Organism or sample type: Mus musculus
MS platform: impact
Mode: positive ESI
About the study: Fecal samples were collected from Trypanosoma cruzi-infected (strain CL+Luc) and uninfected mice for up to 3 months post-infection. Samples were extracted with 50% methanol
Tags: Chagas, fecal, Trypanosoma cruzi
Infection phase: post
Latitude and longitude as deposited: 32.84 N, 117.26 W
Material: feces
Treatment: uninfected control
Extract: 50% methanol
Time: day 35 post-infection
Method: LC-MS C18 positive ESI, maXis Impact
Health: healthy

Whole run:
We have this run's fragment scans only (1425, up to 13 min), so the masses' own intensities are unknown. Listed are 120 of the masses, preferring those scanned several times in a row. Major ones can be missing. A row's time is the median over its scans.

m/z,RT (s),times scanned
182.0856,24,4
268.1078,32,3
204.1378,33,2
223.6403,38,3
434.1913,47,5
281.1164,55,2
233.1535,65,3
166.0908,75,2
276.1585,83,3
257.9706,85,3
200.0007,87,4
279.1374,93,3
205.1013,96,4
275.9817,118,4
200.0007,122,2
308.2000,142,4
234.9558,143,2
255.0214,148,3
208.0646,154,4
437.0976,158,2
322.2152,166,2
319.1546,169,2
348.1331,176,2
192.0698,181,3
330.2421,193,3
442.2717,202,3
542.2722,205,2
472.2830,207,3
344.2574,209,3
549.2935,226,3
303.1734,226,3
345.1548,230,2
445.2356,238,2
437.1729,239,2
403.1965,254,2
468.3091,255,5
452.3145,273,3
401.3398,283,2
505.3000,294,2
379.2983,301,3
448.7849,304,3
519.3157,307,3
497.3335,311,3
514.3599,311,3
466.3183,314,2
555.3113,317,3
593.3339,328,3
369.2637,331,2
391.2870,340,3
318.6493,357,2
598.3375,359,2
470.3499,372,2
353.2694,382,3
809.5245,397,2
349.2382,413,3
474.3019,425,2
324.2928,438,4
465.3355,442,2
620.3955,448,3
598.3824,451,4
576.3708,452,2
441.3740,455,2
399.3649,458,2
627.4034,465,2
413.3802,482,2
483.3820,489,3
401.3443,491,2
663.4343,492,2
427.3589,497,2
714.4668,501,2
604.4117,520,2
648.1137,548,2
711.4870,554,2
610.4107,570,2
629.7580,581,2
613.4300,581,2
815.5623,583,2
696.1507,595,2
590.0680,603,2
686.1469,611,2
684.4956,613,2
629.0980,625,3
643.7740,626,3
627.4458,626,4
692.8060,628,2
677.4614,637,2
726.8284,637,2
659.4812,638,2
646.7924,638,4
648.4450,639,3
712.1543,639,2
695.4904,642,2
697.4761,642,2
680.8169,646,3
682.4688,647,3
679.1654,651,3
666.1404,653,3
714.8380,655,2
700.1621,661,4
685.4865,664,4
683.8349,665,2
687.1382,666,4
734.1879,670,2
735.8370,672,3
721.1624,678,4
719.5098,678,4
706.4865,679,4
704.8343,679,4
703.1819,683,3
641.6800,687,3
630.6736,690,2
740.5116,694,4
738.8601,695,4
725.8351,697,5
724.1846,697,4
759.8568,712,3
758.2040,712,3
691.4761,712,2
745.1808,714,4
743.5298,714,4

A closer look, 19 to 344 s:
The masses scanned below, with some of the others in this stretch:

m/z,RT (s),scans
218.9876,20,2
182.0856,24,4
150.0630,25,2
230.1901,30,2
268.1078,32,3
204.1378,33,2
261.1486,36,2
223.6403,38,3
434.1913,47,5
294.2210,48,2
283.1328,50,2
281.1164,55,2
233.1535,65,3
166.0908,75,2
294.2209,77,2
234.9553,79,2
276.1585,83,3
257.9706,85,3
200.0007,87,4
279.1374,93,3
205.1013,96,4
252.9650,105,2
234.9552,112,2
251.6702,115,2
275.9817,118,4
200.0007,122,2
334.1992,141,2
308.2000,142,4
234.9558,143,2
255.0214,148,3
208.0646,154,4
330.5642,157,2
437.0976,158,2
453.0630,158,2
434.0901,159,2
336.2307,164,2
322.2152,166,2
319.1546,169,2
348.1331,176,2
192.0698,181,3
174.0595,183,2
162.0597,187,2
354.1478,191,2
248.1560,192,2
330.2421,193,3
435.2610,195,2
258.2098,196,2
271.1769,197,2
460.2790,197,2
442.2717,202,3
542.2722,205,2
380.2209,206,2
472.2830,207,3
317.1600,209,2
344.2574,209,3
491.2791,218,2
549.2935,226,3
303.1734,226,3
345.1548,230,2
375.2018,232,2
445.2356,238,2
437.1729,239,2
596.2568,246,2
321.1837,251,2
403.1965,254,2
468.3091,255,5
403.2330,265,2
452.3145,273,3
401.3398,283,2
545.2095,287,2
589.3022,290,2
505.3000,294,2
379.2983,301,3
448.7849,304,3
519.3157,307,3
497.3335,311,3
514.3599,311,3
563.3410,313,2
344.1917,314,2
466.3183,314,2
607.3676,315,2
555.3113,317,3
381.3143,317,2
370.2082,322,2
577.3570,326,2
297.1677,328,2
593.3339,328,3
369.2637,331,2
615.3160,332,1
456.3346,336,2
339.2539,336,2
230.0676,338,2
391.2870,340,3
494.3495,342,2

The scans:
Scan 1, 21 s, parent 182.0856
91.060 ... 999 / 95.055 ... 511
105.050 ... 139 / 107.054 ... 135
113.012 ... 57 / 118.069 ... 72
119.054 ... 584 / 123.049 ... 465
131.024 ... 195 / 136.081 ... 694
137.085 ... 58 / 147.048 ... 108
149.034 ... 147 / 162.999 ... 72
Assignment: Neutral losses: H2O + NH3 to 147.048, CH2O2 to 136.081, C2H5NO2 to 107.054. Formula: undetermined. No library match.

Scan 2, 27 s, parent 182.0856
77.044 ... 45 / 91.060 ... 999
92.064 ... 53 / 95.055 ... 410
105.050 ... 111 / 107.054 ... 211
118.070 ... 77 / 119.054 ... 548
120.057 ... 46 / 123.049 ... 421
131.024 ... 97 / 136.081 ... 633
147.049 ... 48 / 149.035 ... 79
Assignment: Neutral losses: CH2O2 to 136.081, C2H5NO2 to 107.054. Formula: undetermined. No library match.

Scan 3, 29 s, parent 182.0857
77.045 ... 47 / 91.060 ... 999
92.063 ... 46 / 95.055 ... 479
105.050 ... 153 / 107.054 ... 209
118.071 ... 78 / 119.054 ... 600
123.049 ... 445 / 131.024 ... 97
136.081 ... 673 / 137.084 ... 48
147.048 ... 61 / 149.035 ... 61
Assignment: Neutral losses: CH2O2 to 136.081, C2H5NO2 to 107.054. Formula: undetermined. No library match.

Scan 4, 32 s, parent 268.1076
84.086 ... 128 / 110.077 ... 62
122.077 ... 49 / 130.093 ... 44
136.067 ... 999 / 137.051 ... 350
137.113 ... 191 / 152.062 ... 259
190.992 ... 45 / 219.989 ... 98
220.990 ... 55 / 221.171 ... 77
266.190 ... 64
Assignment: Ion formula probably C10H14N5O4+. This scan alone may not settle the call. Much of the strong signal is not assigned to this ion.

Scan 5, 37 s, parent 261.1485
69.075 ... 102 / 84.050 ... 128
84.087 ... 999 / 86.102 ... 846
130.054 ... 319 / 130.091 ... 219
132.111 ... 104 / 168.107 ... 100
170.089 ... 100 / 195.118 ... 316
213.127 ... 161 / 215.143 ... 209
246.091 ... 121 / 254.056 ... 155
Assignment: Neutral losses: CH2O2 to 215.143. Formula: undetermined. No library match.

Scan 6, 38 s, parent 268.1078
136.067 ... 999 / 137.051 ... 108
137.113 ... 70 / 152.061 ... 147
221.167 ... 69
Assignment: Ion formula probably C10H14N5O4+. This scan alone may not settle the call. Much of the strong signal is not assigned to this ion.

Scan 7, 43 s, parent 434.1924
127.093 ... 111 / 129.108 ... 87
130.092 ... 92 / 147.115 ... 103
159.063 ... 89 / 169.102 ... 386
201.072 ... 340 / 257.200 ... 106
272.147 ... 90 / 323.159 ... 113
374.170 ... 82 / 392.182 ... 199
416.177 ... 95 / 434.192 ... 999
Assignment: Likely formula C17H31N5O4S2 ([M+H]+, ion C17H32N5O4S2+). This scan alone may not settle the call.
Annotated peaks: 434.192 precursor | 416.177 C17H30N5O3S2+ (H2O lost) | 392.182 C15H30N5O3S2+ (C2H2O lost) | 374.170 C15H28N5O2S2+ (C2H4O2 lost) | 323.159 C12H27N4O2S2+ | 169.102 C13H13+ | 147.115 C6H15N2O2+

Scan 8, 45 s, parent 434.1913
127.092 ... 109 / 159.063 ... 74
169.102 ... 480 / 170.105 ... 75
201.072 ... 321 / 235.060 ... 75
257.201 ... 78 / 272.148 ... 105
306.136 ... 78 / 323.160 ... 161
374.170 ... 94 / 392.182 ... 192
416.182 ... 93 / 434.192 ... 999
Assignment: Likely formula C17H31N5O4S2 ([M+H]+, ion C17H32N5O4S2+). This scan alone may not settle the call.
Annotated peaks: 434.192 precursor | 416.182 C17H30N5O3S2+ (H2O lost) | 392.182 C15H30N5O3S2+ (C2H2O lost) | 374.170 C15H28N5O2S2+ (C2H4O2 lost) | 323.160 C12H27N4O2S2+ | 169.102 C13H13+

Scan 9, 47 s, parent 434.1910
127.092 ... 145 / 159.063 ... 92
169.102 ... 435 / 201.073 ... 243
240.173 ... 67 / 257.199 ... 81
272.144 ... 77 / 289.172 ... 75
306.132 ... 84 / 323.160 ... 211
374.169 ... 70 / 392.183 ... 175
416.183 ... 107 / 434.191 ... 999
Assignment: Likely formula C17H31N5O4S2 ([M+H]+, ion C17H32N5O4S2+). This scan alone may not settle the call.
Annotated peaks: 434.191 precursor | 416.183 C17H30N5O3S2+ (H2O lost) | 392.183 C15H30N5O3S2+ (C2H2O lost) | 374.169 C15H28N5O2S2+ (C2H4O2 lost) | 323.160 C12H27N4O2S2+ | 306.132 C12H24N3O2S2+ | 289.172 C12H25N4O2S+ | 272.144 C12H22N3O2S+ | 257.199 C12H25N4O2+ | 240.173 C12H22N3O2+ | 169.102 C13H13+

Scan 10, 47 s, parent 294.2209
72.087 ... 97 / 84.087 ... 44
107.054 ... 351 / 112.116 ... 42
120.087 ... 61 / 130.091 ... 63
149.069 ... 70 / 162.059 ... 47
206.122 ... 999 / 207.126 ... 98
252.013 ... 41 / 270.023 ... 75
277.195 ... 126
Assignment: Neutral losses: NH3 to 277.195. Candidate ion formulas, none certain: C13H32N3O2S+, score 0.34. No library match.

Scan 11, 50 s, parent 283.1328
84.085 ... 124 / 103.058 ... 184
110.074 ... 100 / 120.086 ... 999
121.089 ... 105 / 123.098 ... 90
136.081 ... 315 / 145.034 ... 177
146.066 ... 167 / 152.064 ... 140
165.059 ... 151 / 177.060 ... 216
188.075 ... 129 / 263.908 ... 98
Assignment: Ion formula probably C13H19N2O5+. This scan alone may not settle the call.

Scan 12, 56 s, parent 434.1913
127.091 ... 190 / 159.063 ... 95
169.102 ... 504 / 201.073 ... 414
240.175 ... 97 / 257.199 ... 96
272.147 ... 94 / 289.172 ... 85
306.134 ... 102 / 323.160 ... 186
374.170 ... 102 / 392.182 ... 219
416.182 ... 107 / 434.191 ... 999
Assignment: Likely formula C17H31N5O4S2 ([M+H]+, ion C17H32N5O4S2+). Likely class: Carboxylic acids and derivatives.
Annotated peaks: 434.191 precursor | 416.182 C17H30N5O3S2+ (H2O lost) | 392.182 C15H30N5O3S2+ (C2H2O lost) | 374.170 C15H28N5O2S2+ (C2H4O2 lost) | 323.160 C12H27N4O2S2+ | 306.134 C12H24N3O2S2+ | 289.172 C12H25N4O2S+ | 257.199 C12H25N4O2+ | 169.102 C13H13+

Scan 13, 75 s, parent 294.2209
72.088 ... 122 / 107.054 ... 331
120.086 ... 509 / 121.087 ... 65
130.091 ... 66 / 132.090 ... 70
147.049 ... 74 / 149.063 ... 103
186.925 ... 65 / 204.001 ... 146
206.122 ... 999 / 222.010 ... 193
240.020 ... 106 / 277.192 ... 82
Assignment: Candidate ion formulas, none certain: C13H32N3O2S+, score 0.37. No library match.

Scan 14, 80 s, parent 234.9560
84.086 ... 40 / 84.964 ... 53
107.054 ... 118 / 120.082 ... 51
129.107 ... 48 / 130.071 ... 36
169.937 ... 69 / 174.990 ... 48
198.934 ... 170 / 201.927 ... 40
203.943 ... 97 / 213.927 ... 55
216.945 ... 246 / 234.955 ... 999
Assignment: Likely inorganic or metal-containing ion. This scan alone may not settle the call.

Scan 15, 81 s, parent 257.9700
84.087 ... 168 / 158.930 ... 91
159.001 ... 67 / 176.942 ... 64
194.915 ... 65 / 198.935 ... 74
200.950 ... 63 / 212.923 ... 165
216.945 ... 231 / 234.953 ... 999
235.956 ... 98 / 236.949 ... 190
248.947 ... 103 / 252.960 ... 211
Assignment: Likely inorganic or metal-containing ion.

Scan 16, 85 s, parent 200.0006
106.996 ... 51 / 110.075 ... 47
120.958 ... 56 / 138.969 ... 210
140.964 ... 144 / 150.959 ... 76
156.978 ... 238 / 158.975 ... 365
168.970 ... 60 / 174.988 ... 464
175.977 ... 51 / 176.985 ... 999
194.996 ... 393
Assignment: Likely inorganic or metal-containing ion.

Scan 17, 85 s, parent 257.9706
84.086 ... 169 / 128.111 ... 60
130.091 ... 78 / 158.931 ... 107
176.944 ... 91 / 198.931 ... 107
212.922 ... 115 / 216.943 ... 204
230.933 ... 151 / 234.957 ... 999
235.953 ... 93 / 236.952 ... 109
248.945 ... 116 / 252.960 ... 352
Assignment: Likely inorganic or metal-containing ion.

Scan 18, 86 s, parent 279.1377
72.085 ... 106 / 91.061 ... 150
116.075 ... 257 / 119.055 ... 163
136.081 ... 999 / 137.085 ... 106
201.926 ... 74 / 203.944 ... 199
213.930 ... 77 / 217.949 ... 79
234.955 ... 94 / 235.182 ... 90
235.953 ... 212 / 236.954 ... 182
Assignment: Ion formula probably C14H19N2O4+. This scan alone may not settle the call. Much of the strong signal is not assigned to this ion.

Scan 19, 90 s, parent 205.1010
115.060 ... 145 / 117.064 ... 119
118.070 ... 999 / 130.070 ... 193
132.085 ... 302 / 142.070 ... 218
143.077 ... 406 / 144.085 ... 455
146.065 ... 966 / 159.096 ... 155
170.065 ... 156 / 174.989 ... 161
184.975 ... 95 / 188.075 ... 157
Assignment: Likely formula C11H12N2O2 ([M+H]+, ion C11H13N2O2+). Much of the strong signal is not assigned to this ion.

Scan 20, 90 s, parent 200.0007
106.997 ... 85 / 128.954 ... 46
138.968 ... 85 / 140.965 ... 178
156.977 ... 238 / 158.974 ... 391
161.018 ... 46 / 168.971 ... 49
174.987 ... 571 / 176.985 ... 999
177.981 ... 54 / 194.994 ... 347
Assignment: Likely inorganic or metal-containing ion.

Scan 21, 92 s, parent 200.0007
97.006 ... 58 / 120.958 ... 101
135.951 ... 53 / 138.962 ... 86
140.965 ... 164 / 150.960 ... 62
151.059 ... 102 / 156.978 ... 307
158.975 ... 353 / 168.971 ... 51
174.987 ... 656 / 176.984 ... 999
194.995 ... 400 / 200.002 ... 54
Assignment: Likely inorganic or metal-containing ion.

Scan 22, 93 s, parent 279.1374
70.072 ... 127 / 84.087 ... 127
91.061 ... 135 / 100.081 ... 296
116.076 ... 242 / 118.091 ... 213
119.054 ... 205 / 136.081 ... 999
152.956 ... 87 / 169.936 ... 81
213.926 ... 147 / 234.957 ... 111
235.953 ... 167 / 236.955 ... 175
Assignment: Ion formula probably C14H19N2O4+. This scan alone may not settle the call. Much of the strong signal is not assigned to this ion.

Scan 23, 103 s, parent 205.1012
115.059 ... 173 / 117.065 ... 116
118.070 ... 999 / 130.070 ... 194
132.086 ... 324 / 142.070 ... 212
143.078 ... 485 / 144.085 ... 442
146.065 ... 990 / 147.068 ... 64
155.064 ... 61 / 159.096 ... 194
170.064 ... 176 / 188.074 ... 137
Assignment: Neutral losses: NH3 to 188.074, H2O + NH3 to 170.064, CH2O2 to 159.096, C2H5NO2 to 130.070. Candidate ion formulas, none certain: C8H17N2O2S+, score 0.90. If right, neutral C8H16N2O2S, [M+H]+. Assuming C8H17N2O2S+: fragment formulas: 188.074 C8H14NO2S+, 170.064 C8H12NOS+, 159.096 C7H15N2S+, 155.064 C7H11N2S+, 146.065 C6H12NOS+, 144.085 C7H14NS+, 142.070 C7H12NS+, 132.086 C6H14NS+, 130.070 C6H12NS+, 118.070 C5H12NS+, 117.065 C4H9N2O2+, 115.059 C6H11S+. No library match.

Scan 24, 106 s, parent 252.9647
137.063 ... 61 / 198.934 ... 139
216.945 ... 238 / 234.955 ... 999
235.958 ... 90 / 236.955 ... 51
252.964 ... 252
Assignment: Likely inorganic or metal-containing ion.

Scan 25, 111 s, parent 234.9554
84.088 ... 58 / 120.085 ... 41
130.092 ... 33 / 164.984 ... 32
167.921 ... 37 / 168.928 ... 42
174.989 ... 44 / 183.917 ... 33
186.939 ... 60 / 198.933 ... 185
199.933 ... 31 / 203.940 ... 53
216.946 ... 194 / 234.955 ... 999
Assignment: Likely inorganic or metal-containing ion.

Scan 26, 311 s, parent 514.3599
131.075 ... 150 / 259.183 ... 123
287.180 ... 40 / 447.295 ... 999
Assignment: Ion formula probably C24H52NO10+. This scan alone may not settle the call.
Structure candidates for C24H48O10 [M+NH4]+, most likely first: CC(O)COC(C)COC(C)COC(C)COC(C)COC(C)COC(C)COC(C)C(=O)O (in silico) 0.12 | not listed 0.88
Annotated peaks: 447.295 C23H43O8+

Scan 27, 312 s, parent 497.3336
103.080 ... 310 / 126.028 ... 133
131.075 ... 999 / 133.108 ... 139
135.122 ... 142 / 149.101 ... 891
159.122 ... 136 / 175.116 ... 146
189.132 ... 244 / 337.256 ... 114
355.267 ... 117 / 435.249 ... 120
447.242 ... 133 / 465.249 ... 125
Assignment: Ion formula probably C24H49O10+. This ion alone may not settle the call. Much of the strong signal is not assigned to this ion.

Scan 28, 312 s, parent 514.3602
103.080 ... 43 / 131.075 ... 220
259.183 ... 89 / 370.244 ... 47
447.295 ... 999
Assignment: Ion formula probably C24H52NO10+. This scan alone may not settle the call.
Annotated peaks: 447.295 C23H43O8+ | 370.244 C16H36NO8+

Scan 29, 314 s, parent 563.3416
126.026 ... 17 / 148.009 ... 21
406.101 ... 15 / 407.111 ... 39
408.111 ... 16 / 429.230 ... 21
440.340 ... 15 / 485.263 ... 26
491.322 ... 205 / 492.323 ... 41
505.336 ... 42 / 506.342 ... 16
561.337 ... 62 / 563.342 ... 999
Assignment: Ion formula probably C27H51N2O8S+. This scan alone may not settle the call.
Structure candidates for C27H50N2O8S [M+H]+, most likely first: C[N+](C)(C)CC(CC(=O)[O-])OC(=O)CCCCCCCC=CCCCCCCCC(=O)NCCS(=O)(=O)O (in silico) 0.10 | not listed 0.90
Annotated peaks: 563.342 precursor | 505.336 C25H49N2O6S+ (C2H2O2 lost) | 491.322 C24H47N2O6S+ (C3H4O2 lost) | 485.263 C25H41O7S+ | 440.340 C25H46NO5+

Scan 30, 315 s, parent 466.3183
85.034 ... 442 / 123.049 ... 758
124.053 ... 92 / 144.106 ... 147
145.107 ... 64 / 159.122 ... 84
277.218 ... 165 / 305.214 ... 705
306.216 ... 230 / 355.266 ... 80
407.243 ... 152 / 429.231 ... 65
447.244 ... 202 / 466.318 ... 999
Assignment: Composition C26H44NO6+; not identified further.

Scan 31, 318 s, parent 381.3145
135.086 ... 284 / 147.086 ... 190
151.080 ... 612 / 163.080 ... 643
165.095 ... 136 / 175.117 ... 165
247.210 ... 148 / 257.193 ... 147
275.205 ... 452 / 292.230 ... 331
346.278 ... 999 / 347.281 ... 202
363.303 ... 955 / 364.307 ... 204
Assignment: Ion formula probably C22H41N2O3+. This scan alone may not settle the call. Much of the strong signal is not assigned to this ion.

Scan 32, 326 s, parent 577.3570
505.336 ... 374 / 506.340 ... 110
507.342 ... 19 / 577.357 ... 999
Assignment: Likely formula C27H54O11 ([M+Na]+, ion C27H54NaO11+). Likely class: Organooxygen compounds. This ion alone may not settle the call.

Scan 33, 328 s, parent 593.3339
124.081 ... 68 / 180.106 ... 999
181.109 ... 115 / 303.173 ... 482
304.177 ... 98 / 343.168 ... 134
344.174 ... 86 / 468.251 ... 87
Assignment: Elutes with scan 32, and together they fit one molecule, C27H54O11, as [M+Na]+ there and [M+K]+ here. Without that clue: Composition C33H45N4O6+; not identified further.

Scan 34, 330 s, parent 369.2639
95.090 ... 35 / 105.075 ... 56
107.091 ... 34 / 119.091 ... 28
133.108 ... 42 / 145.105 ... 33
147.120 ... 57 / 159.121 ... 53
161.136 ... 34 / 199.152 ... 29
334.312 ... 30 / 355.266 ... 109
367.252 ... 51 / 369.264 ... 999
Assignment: Ion formula probably C21H37O5+.

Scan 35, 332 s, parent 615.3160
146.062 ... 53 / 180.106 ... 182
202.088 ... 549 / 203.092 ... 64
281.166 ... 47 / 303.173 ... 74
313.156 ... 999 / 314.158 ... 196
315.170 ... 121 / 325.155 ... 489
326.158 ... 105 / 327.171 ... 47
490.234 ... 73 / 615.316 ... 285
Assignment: [M+Na]+ of C33H44N4O6; best candidate, uncertain: Urobilinogen, CCC1=C(C)C(Cc2[nH]c(Cc3[nH]c(CC4NC(=O)C(C)=C4CC)c(C)c3CCC(=O)O)c(CCC(=O)O)c2C)NC1=O. Likely class: Tetrapyrroles and derivatives.
Structure candidates for C33H44N4O6 [M+Na]+, most likely first: Urobilinogen, CCC1=C(C)C(Cc2[nH]c(Cc3[nH]c(CC4NC(=O)C(C)=C4CC)c(C)c3CCC(=O)O)c(CCC(=O)O)c2C)NC1=O 0.57 | CCC1=C(C)C(Cc2[nH]c(Cc3[nH]c(CC4NC(=O)C(CC)=C4C)c(C)c3CCC(=O)O)c(CCC(=O)O)c2C)NC1=O 0.16 | not listed 0.27
Annotated peaks: 615.316 precursor | 202.088 C12H12NO2+ | 146.062 C9H8NO+

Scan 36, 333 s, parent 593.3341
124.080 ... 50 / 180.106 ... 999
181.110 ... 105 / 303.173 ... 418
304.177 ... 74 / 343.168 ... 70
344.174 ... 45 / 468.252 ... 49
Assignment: Appears at about the same time as scan 35, and together they fit one molecule, C33H44N4O6, as [M+Na]+ there and [M+H]+ here. That would make the ion C33H45N4O6+.

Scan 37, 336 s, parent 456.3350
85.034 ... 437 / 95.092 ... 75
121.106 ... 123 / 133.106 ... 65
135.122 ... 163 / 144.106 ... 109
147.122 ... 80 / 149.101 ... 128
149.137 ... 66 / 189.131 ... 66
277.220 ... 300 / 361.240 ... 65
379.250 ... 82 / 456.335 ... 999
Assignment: Ion formula probably C25H46NO6+.

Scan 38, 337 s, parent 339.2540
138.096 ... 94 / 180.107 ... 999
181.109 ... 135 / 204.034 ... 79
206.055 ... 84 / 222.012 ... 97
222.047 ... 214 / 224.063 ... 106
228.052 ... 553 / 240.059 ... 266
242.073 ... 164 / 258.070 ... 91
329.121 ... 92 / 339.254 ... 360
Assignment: Ion formula probably C18H36NaO4+. This ion alone may not settle the call. Much of the strong signal is not assigned to this ion.

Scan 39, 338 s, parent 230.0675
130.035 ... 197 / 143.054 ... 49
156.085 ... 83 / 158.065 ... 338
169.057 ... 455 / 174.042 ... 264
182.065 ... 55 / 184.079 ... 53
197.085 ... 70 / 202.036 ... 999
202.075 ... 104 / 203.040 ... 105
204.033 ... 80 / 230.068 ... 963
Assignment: Neutral losses: C2H4 to 202.036. Candidate ion formulas, none certain: C10H16NOS2+, score 0.74. If right, neutral C10H15NOS2, [M+H]+. Assuming C10H16NOS2+: assigned product ions: 202.075 C9H16NS2+, 202.036 C8H12NOS2+, 184.079 C9H14NOS+, 182.065 C9H12NOS+, 174.042 C7H12NS2+, 158.065 C7H12NOS+, 156.085 C8H14NS+, 143.054 C7H11OS+. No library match.

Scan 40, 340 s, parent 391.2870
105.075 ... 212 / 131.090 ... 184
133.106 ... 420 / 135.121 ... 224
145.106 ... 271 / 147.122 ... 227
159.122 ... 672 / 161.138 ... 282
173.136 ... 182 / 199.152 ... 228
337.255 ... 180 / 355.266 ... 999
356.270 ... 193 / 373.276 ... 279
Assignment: Composition C24H39O4+; not identified further. This scan alone may not settle the call. Much of the strong signal is not assigned to this ion.

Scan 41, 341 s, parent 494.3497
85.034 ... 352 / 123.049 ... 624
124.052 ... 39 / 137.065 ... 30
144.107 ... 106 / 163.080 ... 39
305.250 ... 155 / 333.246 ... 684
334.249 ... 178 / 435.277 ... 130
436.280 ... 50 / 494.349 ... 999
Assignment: Ion formula probably C28H48NO6+. This scan alone may not settle the call.

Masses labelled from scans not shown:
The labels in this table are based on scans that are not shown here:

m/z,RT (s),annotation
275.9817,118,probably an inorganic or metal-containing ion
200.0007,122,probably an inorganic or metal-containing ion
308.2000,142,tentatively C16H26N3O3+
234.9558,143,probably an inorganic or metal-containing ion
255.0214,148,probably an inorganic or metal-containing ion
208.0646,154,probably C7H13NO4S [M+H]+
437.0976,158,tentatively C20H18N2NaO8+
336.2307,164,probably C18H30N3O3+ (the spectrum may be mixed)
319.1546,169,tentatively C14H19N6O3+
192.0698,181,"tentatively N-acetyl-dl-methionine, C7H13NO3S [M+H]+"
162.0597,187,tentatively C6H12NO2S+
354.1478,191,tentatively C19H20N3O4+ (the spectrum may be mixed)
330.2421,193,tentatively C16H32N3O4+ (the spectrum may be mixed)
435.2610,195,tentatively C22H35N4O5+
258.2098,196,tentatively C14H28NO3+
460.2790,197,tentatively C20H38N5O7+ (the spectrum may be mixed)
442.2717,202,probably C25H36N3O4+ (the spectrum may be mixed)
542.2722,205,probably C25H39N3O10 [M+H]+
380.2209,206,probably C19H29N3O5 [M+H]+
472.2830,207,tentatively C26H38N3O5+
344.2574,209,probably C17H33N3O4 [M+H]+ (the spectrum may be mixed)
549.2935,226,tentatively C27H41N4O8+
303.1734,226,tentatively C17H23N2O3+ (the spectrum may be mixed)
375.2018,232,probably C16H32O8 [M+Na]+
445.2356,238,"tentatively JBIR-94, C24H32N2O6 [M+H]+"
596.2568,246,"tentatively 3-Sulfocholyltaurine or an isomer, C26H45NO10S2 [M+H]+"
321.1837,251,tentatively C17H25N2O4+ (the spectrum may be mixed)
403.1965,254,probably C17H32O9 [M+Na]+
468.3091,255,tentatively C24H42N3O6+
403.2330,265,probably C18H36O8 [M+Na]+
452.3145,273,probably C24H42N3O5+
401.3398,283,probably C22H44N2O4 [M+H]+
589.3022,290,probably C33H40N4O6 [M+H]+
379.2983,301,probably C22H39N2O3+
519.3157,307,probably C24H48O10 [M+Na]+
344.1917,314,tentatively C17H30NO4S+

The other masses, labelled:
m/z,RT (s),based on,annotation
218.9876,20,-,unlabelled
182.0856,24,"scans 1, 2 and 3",unlabelled
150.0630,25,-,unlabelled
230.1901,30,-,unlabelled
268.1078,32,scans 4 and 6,tentatively C10H14N5O4+ (the spectrum may be mixed)
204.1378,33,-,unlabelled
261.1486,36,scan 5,unlabelled
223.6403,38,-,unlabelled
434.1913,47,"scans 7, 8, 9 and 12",probably C17H31N5O4S2 [M+H]+
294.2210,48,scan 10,unlabelled
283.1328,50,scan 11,tentatively C13H19N2O5+
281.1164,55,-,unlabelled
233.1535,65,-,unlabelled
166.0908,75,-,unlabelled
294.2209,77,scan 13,unlabelled
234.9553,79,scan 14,probably an inorganic or metal-containing ion
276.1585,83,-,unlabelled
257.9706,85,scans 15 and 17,probably an inorganic or metal-containing ion
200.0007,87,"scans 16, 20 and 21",probably an inorganic or metal-containing ion
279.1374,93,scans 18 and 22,tentatively C14H19N2O4+ (the spectrum may be mixed)
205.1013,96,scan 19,probably C11H12N2O2 [M+H]+ (the spectrum may be mixed)
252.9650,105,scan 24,probably an inorganic or metal-containing ion
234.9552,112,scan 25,probably an inorganic or metal-containing ion
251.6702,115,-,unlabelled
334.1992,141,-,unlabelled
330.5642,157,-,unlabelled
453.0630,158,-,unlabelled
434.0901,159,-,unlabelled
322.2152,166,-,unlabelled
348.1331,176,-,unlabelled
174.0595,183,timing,probably [M+H-H2O]+ of the molecule that gives 192.0698 (tentatively N-acetyl-dl-methionine)
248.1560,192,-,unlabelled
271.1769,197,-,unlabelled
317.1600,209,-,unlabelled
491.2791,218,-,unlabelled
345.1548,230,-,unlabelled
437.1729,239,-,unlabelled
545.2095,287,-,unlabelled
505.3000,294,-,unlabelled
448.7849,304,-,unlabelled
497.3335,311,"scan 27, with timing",probably [M+H]+ of the molecule that gives 519.3157 (C24H48O10)
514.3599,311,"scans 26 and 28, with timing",probably [M+NH4]+ of the molecule that gives 519.3157 (C24H48O10)
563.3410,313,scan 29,tentatively C27H51N2O8S+
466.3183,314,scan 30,probably C26H44NO6+
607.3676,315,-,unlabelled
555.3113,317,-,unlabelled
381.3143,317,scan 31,tentatively C22H41N2O3+ (the spectrum may be mixed)
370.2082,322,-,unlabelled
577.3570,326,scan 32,probably C27H54O11 [M+Na]+
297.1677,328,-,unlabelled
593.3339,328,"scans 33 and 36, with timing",probably [M+H]+ of the molecule that gives 615.3160 (tentatively Urobilinogen)
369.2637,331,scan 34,tentatively C21H37O5+
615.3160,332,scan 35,"tentatively Urobilinogen, C33H44N4O6 [M+Na]+"
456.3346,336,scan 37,tentatively C25H46NO6+
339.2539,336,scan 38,tentatively C18H36NaO4+ (the spectrum may be mixed)
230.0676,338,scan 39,unlabelled
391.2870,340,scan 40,probably C24H39O4+ (the spectrum may be mixed)
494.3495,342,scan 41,tentatively C28H48NO6+

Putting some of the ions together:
- At 181 s, 2 masses probably come from one molecule, tentatively N-acetyl-dl-methionine (C7H13NO3S): 192.0698 [M+H]+ and 174.0595 [M+H-H2O]+.
- At 307 s, 3 masses probably come from one molecule, C24H48O10: 519.3157 [M+Na]+, 497.3335 [M+H]+ and 514.3599 [M+NH4]+.
- At 332 s, 2 masses probably come from one molecule, tentatively Urobilinogen (C33H44N4O6): 615.3160 [M+Na]+ and 593.3339 [M+H]+.